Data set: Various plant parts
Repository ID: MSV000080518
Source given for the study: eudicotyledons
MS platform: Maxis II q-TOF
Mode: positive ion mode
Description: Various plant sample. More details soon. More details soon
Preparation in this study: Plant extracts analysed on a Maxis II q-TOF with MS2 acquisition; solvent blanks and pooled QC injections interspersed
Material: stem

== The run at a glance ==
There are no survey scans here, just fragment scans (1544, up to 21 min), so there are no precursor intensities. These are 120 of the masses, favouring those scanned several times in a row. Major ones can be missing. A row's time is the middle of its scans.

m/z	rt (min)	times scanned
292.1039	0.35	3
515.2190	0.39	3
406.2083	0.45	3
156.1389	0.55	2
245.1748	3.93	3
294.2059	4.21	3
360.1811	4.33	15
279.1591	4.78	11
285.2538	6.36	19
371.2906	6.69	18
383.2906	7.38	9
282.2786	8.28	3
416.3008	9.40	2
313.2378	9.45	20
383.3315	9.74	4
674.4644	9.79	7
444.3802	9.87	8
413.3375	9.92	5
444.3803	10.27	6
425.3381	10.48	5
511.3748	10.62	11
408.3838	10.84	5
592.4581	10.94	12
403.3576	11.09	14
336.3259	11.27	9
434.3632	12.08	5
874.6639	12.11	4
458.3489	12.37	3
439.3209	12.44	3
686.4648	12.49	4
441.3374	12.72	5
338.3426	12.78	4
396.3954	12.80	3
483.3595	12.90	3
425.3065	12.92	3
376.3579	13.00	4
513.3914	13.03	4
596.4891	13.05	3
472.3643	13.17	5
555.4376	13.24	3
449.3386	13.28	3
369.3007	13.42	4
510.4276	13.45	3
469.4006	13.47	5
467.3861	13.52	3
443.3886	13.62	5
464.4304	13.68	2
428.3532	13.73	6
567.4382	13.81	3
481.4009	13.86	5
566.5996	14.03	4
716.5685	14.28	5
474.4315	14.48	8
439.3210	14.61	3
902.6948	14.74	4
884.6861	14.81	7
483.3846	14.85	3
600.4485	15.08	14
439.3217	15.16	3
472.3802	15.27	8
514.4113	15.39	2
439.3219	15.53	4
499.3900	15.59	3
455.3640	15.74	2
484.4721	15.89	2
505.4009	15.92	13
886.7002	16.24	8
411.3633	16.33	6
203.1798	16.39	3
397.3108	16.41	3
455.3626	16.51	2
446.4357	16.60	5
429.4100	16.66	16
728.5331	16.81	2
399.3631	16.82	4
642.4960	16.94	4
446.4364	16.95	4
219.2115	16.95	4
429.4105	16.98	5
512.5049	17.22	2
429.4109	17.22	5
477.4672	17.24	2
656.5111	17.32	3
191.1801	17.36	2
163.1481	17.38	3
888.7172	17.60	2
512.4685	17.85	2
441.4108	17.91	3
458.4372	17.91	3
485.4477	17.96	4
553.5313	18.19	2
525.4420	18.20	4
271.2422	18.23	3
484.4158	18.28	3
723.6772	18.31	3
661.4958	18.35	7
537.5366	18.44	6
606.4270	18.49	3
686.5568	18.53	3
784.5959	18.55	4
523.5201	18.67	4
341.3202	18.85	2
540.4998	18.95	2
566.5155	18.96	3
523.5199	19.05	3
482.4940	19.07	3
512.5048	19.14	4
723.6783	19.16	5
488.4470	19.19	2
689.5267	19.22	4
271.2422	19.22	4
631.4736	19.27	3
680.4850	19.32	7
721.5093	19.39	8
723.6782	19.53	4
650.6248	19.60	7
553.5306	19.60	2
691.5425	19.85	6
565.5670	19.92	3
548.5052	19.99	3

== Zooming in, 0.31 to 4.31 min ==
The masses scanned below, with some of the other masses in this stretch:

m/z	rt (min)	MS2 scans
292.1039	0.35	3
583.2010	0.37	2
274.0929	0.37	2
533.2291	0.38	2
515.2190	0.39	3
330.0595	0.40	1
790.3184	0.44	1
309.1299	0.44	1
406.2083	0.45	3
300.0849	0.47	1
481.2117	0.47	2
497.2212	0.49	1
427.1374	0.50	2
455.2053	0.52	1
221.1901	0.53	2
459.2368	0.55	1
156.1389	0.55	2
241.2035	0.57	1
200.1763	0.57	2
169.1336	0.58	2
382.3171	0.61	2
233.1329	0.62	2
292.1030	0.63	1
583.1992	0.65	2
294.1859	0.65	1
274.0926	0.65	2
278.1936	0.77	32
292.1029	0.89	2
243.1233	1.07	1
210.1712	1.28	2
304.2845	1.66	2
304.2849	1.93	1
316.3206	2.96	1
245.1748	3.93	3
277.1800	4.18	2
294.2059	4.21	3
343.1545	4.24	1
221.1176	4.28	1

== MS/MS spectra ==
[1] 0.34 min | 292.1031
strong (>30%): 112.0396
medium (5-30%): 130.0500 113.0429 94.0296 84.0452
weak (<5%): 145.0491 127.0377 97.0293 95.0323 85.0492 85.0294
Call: Composition C11H18NO8+; not identified further. (p = 0.98).
Peak formulas, by exact mass: 130.0500: C5H8NO3+; 112.0396: C5H6NO2+; 94.0296: C5H4NO+; 84.0452: C4H6NO+

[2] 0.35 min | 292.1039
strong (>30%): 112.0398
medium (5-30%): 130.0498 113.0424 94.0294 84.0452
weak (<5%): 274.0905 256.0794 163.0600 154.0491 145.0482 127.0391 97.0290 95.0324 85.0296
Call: Ion C11H18NO8+, likely [M+H]+ of C11H17NO8; structure open. (p = 0.93).
Peak formulas, by exact mass: 130.0498: C5H8NO3+; 112.0398: C5H6NO2+; 94.0294: C5H4NO+; 84.0452: C4H6NO+

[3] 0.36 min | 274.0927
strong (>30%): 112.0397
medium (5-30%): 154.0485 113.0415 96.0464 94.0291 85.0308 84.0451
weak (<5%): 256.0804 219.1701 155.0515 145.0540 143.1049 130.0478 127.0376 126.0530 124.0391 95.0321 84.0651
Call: Composition C11H16NO7+; not identified further. This ion alone may not settle the call. (p = 0.96).
Peak formulas, by exact mass: 256.0804: C11H14NO6+ (H2O lost); 112.0397: C5H6NO2+; 94.0291: C5H4NO+; 84.0451: C4H6NO+

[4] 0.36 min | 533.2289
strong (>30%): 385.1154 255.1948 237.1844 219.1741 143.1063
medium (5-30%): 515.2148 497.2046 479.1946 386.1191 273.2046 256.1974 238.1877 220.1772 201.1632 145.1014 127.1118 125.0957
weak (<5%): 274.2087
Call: Formula candidates: C30H33N2O7+, score 0.62. The first would be C30H32N2O7 as [M+H]+. If C30H33N2O7+: assigned product ions: 515.2148 C30H31N2O6+, 497.2046 C30H29N2O5+, 479.1946 C30H27N2O4+, 237.1844 C15H25O2+, 219.1741 C15H23O+, 201.1632 C15H21+, 145.1014 C11H13+, 143.1063 C8H15O2+, 127.1118 C8H15O+, 125.0957 C8H13O+. Precursor loses 2 H2O to 497.2046, 3 H2O to 479.1946.

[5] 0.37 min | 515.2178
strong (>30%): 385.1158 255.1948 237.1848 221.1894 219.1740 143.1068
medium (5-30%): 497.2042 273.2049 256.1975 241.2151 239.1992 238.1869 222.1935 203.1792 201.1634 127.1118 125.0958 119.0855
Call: Formula candidates: C30H31N2O6+, score 0.64. The first would be C30H30N2O6 as [M+H]+. If C30H31N2O6+: assigned product ions: 497.2042 C30H29N2O5+, 385.1158 C23H17N2O4+, 219.1740 C15H23O+, 203.1792 C15H23+, 201.1634 C15H21+, 143.1068 C8H15O2+, 127.1118 C8H15O+, 125.0958 C8H13O+, 119.0855 C9H11+.

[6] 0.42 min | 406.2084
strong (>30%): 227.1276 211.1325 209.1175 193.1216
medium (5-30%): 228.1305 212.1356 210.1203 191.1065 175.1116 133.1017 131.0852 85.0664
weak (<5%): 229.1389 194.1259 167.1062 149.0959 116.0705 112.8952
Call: Ion C18H32NO9+, likely [M+NH4]+ of C18H28O9; structure open. (p = 0.98). Class: Fatty Acyls.
Peak formulas, by exact mass: 227.1276: C12H19O4+; 211.1325: C12H19O3+; 209.1175: C12H17O3+; 193.1216: C12H17O2+; 191.1065: C12H15O2+; 175.1116: C12H15O+; 167.1062: C10H15O2+; 149.0959: C10H13O+; 133.1017: C10H13+; 131.0852: C10H11+

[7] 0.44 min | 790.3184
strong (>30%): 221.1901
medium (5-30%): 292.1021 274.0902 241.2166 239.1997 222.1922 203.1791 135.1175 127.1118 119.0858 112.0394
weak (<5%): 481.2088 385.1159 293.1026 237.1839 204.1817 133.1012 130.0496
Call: By mass alone: 119.0858 C9H11+, 112.0394 C5H6NO2+.

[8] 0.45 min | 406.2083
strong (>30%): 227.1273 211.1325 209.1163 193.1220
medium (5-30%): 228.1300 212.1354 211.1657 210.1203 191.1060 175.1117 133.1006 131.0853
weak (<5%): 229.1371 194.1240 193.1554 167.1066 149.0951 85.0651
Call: Ion C18H32NO9+, likely [M+NH4]+ of C18H28O9; structure open. (p = 0.98). Class: Fatty Acyls.
Peak formulas, by exact mass: 227.1273: C12H19O4+; 211.1325: C12H19O3+; 209.1163: C12H17O3+; 193.1220: C12H17O2+; 191.1060: C12H15O2+; 175.1117: C12H15O+; 167.1066: C10H15O2+; 149.0951: C10H13O+; 133.1006: C10H13+; 131.0853: C10H11+; 85.0651: C5H9O+

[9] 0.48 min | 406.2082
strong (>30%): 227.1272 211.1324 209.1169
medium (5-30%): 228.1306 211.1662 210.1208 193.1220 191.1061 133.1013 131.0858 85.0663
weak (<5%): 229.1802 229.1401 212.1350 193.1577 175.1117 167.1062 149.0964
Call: Ion C18H32NO9+, likely [M+NH4]+ of C18H28O9; structure open. (p = 0.98). Class: Fatty Acyls.
Peak formulas, by exact mass: 229.1802: C13H25O3+; 227.1272: C12H19O4+; 211.1324: C12H19O3+; 209.1169: C12H17O3+; 193.1577: C13H21O+; 193.1220: C12H17O2+; 191.1061: C12H15O2+; 167.1062: C10H15O2+; 149.0964: C10H13O+; 133.1013: C10H13+; 131.0858: C10H11+

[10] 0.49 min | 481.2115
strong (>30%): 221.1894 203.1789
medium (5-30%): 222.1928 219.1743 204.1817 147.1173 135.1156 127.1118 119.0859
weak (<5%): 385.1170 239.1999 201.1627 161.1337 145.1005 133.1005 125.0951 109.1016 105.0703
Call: By mass alone: 147.1173 C11H15+, 119.0859 C9H11+.

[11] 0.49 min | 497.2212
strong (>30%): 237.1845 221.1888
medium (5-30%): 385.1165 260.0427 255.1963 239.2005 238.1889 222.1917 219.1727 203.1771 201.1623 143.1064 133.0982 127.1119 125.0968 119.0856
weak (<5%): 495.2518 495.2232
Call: By mass alone: 125.0968 C8H13O+, 119.0856 C9H11+.

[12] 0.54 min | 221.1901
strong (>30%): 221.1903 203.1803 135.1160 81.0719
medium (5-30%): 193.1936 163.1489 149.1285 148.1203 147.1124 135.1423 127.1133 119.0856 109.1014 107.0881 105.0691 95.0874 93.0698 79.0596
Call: Composition C15H25O+; not identified further. (p = 1.00).
Peak formulas, by exact mass: 221.1903: C15H25O+ precursor; 203.1803: C15H23+ (H2O lost); 193.1936: C14H25+ (CO lost); 119.0856: C9H11+; 109.1014: C8H13+; 105.0691: C8H9+; 93.0698: C7H9+

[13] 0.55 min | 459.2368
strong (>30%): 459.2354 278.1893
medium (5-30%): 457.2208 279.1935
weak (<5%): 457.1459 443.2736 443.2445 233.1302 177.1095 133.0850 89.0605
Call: Formula candidates: C26H35O7+, score 0.41.

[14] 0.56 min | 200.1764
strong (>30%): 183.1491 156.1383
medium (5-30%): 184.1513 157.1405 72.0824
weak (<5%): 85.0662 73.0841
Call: Composition C10H22N3O+; not identified further. (p = 1.00).
Peak formulas, by exact mass: 183.1491: C10H19N2O+ (NH3 lost); 156.1383: C9H18NO+ (CH4N2 lost)
Candidates for C10H18N2O [M+NH4]+, with the chance of each: N-(1-cyano-2-methylpropyl)-2,2-dimethylpropanamide, CC(C)C(C#N)NC(=O)C(C)(C)C: 0.16; N-(2-cyanobutan-2-yl)-2,2-dimethylpropanamide, CCC(C)(C#N)NC(=O)C(C)(C)C: 0.10; N-(1-cyanobutyl)-2,2-dimethylpropanamide, CCCC(C#N)NC(=O)C(C)(C)C: 0.06; N-(1-cyano-2-methylpropyl)-3-methylbutanamide, CC(C)CC(=O)NC(C#N)C(C)C: 0.05; something else: 0.63

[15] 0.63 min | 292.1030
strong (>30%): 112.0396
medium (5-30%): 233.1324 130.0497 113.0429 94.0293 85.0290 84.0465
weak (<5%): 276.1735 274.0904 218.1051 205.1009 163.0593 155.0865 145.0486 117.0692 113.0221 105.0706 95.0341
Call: Composition C11H18NO8+; not identified further. (p = 0.98).
Peak formulas, by exact mass: 130.0497: C5H8NO3+; 112.0396: C5H6NO2+; 94.0293: C5H4NO+; 85.0290: C4H5O2+

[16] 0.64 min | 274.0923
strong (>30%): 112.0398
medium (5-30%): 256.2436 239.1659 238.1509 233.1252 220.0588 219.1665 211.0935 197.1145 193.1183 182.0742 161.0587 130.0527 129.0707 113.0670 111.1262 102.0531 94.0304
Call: Tentative composition C11H16NO7+. Some main peaks are unassigned, so the spectrum may be mixed.

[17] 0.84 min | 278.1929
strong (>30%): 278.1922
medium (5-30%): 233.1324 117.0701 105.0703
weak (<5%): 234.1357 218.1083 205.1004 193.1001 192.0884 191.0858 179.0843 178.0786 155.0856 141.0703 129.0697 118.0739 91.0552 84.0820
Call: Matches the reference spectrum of Amitriptyline. Formula C20H23N, ion [M+H]+, structure CN(C)CCC=C1c2ccccc2CCc2ccccc21. Belongs to Dibenzocycloheptenes.
Peak formulas, by exact mass: 278.1922: C20H24N+ precursor; 233.1324: C18H17+ (C2H7N lost); 205.1004: C16H13+ (piece *C=C1c2ccccc2CCc2ccccc21); 193.1001: C15H13+ (C5H11N lost); 191.0858: C15H11+ (C5H13N lost); 179.0843: C14H11+ (C6H13N lost); 155.0856: C12H11+; 141.0703: C11H9+; 129.0697: C10H9+; 117.0701: C9H9+; 105.0703: C8H9+; 91.0552: C7H7+ benzyl/tropylium

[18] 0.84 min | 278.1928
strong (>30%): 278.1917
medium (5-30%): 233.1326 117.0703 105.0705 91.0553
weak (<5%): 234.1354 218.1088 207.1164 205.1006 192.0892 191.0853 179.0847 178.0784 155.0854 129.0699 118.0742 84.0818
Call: [M+H]+ of Amitriptyline (C20H23N); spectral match. CN(C)CCC=C1c2ccccc2CCc2ccccc21. Compound class: Dibenzocycloheptenes.
Peak formulas, by exact mass: 278.1917: C20H24N+ precursor; 233.1326: C18H17+ (C2H7N lost); 207.1164: C16H15+ (piece *C=C1c2ccccc2CCc2ccccc21); 205.1006: C16H13+ (piece *C=C1c2ccccc2CCc2ccccc21); 191.0853: C15H11+ (C5H13N lost); 179.0847: C14H11+ (C6H13N lost); 155.0854: C12H11+; 129.0699: C10H9+; 117.0703: C9H9+; 105.0705: C8H9+; 91.0553: C7H7+ benzyl/tropylium; 84.0818: C5H10N+

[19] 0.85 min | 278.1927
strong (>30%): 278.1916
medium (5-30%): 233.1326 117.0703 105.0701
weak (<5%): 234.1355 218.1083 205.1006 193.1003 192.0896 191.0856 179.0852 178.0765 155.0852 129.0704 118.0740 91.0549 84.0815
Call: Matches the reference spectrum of Amitriptyline. Formula C20H23N, ion [M+H]+, structure CN(C)CCC=C1c2ccccc2CCc2ccccc21. (Benzenoids > Dibenzocycloheptenes).
Peak formulas, by exact mass: 278.1916: C20H24N+ precursor; 233.1326: C18H17+ (C2H7N lost); 205.1006: C16H13+ (piece *C=C1c2ccccc2CCc2ccccc21); 193.1003: C15H13+ (C5H11N lost); 191.0856: C15H11+ (C5H13N lost); 179.0852: C14H11+ (C6H13N lost); 155.0852: C12H11+; 129.0704: C10H9+; 117.0703: C9H9+; 105.0701: C8H9+; 91.0549: C7H7+ benzyl/tropylium; 84.0815: C5H10N+

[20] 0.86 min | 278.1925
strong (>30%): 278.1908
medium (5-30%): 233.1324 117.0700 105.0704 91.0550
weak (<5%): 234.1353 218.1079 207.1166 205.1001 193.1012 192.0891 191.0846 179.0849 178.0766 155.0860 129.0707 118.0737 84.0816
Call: Level 2: Amitriptyline | C20H23N | [M+H]+ | CN(C)CCC=C1c2ccccc2CCc2ccccc21 No standard was run, so an isomer is possible. (Dibenzocycloheptenes).
Peak formulas, by exact mass: 278.1908: C20H24N+ precursor; 233.1324: C18H17+ (C2H7N lost); 207.1166: C16H15+ (piece *C=C1c2ccccc2CCc2ccccc21); 205.1001: C16H13+ (piece *C=C1c2ccccc2CCc2ccccc21); 193.1012: C15H13+ (C5H11N lost); 191.0846: C15H11+ (C5H13N lost); 179.0849: C14H11+ (C6H13N lost); 155.0860: C12H11+; 129.0707: C10H9+; 117.0700: C9H9+; 105.0704: C8H9+; 91.0550: C7H7+ benzyl/tropylium; 84.0816: C5H10N+

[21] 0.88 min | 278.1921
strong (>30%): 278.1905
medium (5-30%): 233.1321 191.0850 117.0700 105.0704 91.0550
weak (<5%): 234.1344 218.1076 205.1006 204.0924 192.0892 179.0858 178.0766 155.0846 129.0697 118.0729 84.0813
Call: [M+H]+, C20H23N, CN(C)CCC=C1c2ccccc2CCc2ccccc21, Amitriptyline [level 2] Regioisomers cannot be ruled out by MS2. Class: Benzenoids > Dibenzocycloheptenes.
Peak formulas, by exact mass: 278.1905: C20H24N+ precursor; 233.1321: C18H17+ (C2H7N lost); 205.1006: C16H13+ (piece *C=C1c2ccccc2CCc2ccccc21); 191.0850: C15H11+ (C5H13N lost); 179.0858: C14H11+ (C6H13N lost); 155.0846: C12H11+; 129.0697: C10H9+; 117.0700: C9H9+; 105.0704: C8H9+; 91.0550: C7H7+ benzyl/tropylium; 84.0813: C5H10N+

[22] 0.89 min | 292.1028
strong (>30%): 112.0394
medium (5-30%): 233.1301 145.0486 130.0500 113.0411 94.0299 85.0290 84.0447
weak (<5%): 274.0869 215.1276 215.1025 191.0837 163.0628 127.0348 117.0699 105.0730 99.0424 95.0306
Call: Ion C11H18NO8+, likely [M+H]+ of C11H17NO8; structure open. (p = 0.94).
Peak formulas, by exact mass: 145.0486: C6H9O4+; 130.0500: C5H8NO3+; 112.0394: C5H6NO2+; 85.0290: C4H5O2+; 84.0447: C4H6NO+

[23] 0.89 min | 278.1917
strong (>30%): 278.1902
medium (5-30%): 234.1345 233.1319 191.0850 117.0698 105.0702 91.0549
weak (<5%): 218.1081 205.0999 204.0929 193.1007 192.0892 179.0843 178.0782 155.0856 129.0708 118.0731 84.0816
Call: [M+H]+ of Amitriptyline (C20H23N); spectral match. CN(C)CCC=C1c2ccccc2CCc2ccccc21. Class: Dibenzocycloheptenes.
Peak formulas, by exact mass: 278.1902: C20H24N+ precursor; 233.1319: C18H17+ (C2H7N lost); 205.0999: C16H13+ (piece *C=C1c2ccccc2CCc2ccccc21); 193.1007: C15H13+ (C5H11N lost); 191.0850: C15H11+ (C5H13N lost); 179.0843: C14H11+ (C6H13N lost); 155.0856: C12H11+; 129.0708: C10H9+; 117.0698: C9H9+; 105.0702: C8H9+; 91.0549: C7H7+ benzyl/tropylium; 84.0816: C5H10N+

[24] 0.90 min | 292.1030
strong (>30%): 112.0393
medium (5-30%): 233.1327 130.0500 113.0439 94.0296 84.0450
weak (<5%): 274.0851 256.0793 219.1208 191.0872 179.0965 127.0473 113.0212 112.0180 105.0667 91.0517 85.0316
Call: Ion C11H18NO8+, likely [M+H]+ of C11H17NO8; structure open. (p = 0.93).
Peak formulas, by exact mass: 130.0500: C5H8NO3+; 112.0393: C5H6NO2+; 94.0296: C5H4NO+; 84.0450: C4H6NO+

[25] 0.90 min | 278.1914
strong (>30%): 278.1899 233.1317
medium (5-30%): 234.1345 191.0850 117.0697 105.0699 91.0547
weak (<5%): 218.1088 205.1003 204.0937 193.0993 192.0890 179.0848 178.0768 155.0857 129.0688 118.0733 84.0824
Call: Composition C20H24N+; not identified further. (p = 1.00). Class: Dibenzocycloheptenes.
Peak formulas, by exact mass: 278.1899: C20H24N+ precursor; 233.1317: C18H17+ (C2H7N lost); 205.1003: C16H13+ (C4H11N lost); 191.0850: C15H11+ (C5H13N lost); 179.0848: C14H11+ (C6H13N lost); 155.0857: C12H11+; 129.0688: C10H9+; 117.0697: C9H9+; 105.0699: C8H9+; 91.0547: C7H7+

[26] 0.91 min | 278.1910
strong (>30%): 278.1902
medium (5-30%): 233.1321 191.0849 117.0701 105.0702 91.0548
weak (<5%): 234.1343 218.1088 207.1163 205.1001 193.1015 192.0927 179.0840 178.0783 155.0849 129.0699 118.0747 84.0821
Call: Putatively Amitriptyline (C20H23N, [M+H]+): C1Cc2ccccc2C(=CCCN(C)C)c2ccccc21. Belongs to Dibenzocycloheptenes.
Peak formulas, by exact mass: 278.1902: C20H24N+ precursor; 233.1321: C18H17+ (C2H7N lost); 207.1163: C16H15+ (piece *C=C1c2ccccc2CCc2ccccc21); 205.1001: C16H13+ (piece *C=C1c2ccccc2CCc2ccccc21); 193.1015: C15H13+ (C5H11N lost); 191.0849: C15H11+ (C5H13N lost); 179.0840: C14H11+ (C6H13N lost); 155.0849: C12H11+; 129.0699: C10H9+; 117.0701: C9H9+; 105.0702: C8H9+; 91.0548: C7H7+ benzyl/tropylium

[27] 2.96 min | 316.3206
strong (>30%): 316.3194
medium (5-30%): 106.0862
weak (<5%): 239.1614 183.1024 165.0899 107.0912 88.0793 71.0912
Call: Composition C19H42NO2+; not identified further. (p = 0.94)

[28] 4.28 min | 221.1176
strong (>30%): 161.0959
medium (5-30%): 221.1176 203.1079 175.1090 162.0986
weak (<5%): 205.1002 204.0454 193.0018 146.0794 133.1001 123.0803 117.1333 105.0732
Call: Composition C13H17O3+; not identified further. (p = 1.00).
Peak formulas, by exact mass: 221.1176: C13H17O3+ precursor; 203.1079: C13H15O2+ (H2O lost); 161.0959: C11H13O+ (C2H4O2 lost)

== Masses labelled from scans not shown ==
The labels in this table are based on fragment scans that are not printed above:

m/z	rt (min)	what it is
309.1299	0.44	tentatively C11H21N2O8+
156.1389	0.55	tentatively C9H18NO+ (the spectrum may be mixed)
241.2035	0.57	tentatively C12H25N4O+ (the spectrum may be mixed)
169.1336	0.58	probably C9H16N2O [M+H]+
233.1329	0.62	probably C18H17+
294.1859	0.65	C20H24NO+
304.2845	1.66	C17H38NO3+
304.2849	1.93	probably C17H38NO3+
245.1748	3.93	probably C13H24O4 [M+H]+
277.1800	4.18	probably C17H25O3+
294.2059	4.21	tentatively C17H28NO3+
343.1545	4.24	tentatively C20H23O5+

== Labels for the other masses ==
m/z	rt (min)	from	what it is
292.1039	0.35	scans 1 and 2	probably C11H17NO8 [M+H]+
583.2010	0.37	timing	probably [2M+H]+ of the molecule that gives 292.1039 (C11H17NO8)
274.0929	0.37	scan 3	probably C11H16NO7+
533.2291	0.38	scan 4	not assigned
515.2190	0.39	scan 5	not assigned
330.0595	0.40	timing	probably [M+K]+ of the molecule that gives 292.1039 (C11H17NO8)
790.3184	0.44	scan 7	not assigned
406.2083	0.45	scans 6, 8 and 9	probably C18H28O9 [M+NH4]+
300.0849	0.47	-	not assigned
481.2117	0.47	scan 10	not assigned
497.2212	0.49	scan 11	not assigned
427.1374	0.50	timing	probably [M+K]+ of the molecule that gives 406.2083 (C18H28O9)
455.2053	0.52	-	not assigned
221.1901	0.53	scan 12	C15H25O+
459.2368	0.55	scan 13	not assigned
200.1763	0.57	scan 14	C10H22N3O+
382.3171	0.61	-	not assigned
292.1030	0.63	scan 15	C11H18NO8+
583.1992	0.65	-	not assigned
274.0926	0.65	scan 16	tentatively C11H16NO7+ (the spectrum may be mixed)
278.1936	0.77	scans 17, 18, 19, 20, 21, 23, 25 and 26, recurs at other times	putatively Amitriptyline, C20H23N [M+H]+ (perhaps background, or a peak's tail)
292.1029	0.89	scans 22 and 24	probably C11H17NO8 [M+H]+
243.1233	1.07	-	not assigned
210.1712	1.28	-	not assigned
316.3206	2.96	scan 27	C19H42NO2+
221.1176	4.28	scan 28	C13H17O3+

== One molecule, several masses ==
- At 0.35 min, 3 masses probably come from one molecule, C11H17NO8: 292.1039 [M+H]+, 330.0595 [M+K]+ and 583.2010 [2M+H]+.
- At 0.45 min, 2 masses probably come from one molecule, C18H28O9: 406.2083 [M+NH4]+ and 427.1374 [M+K]+.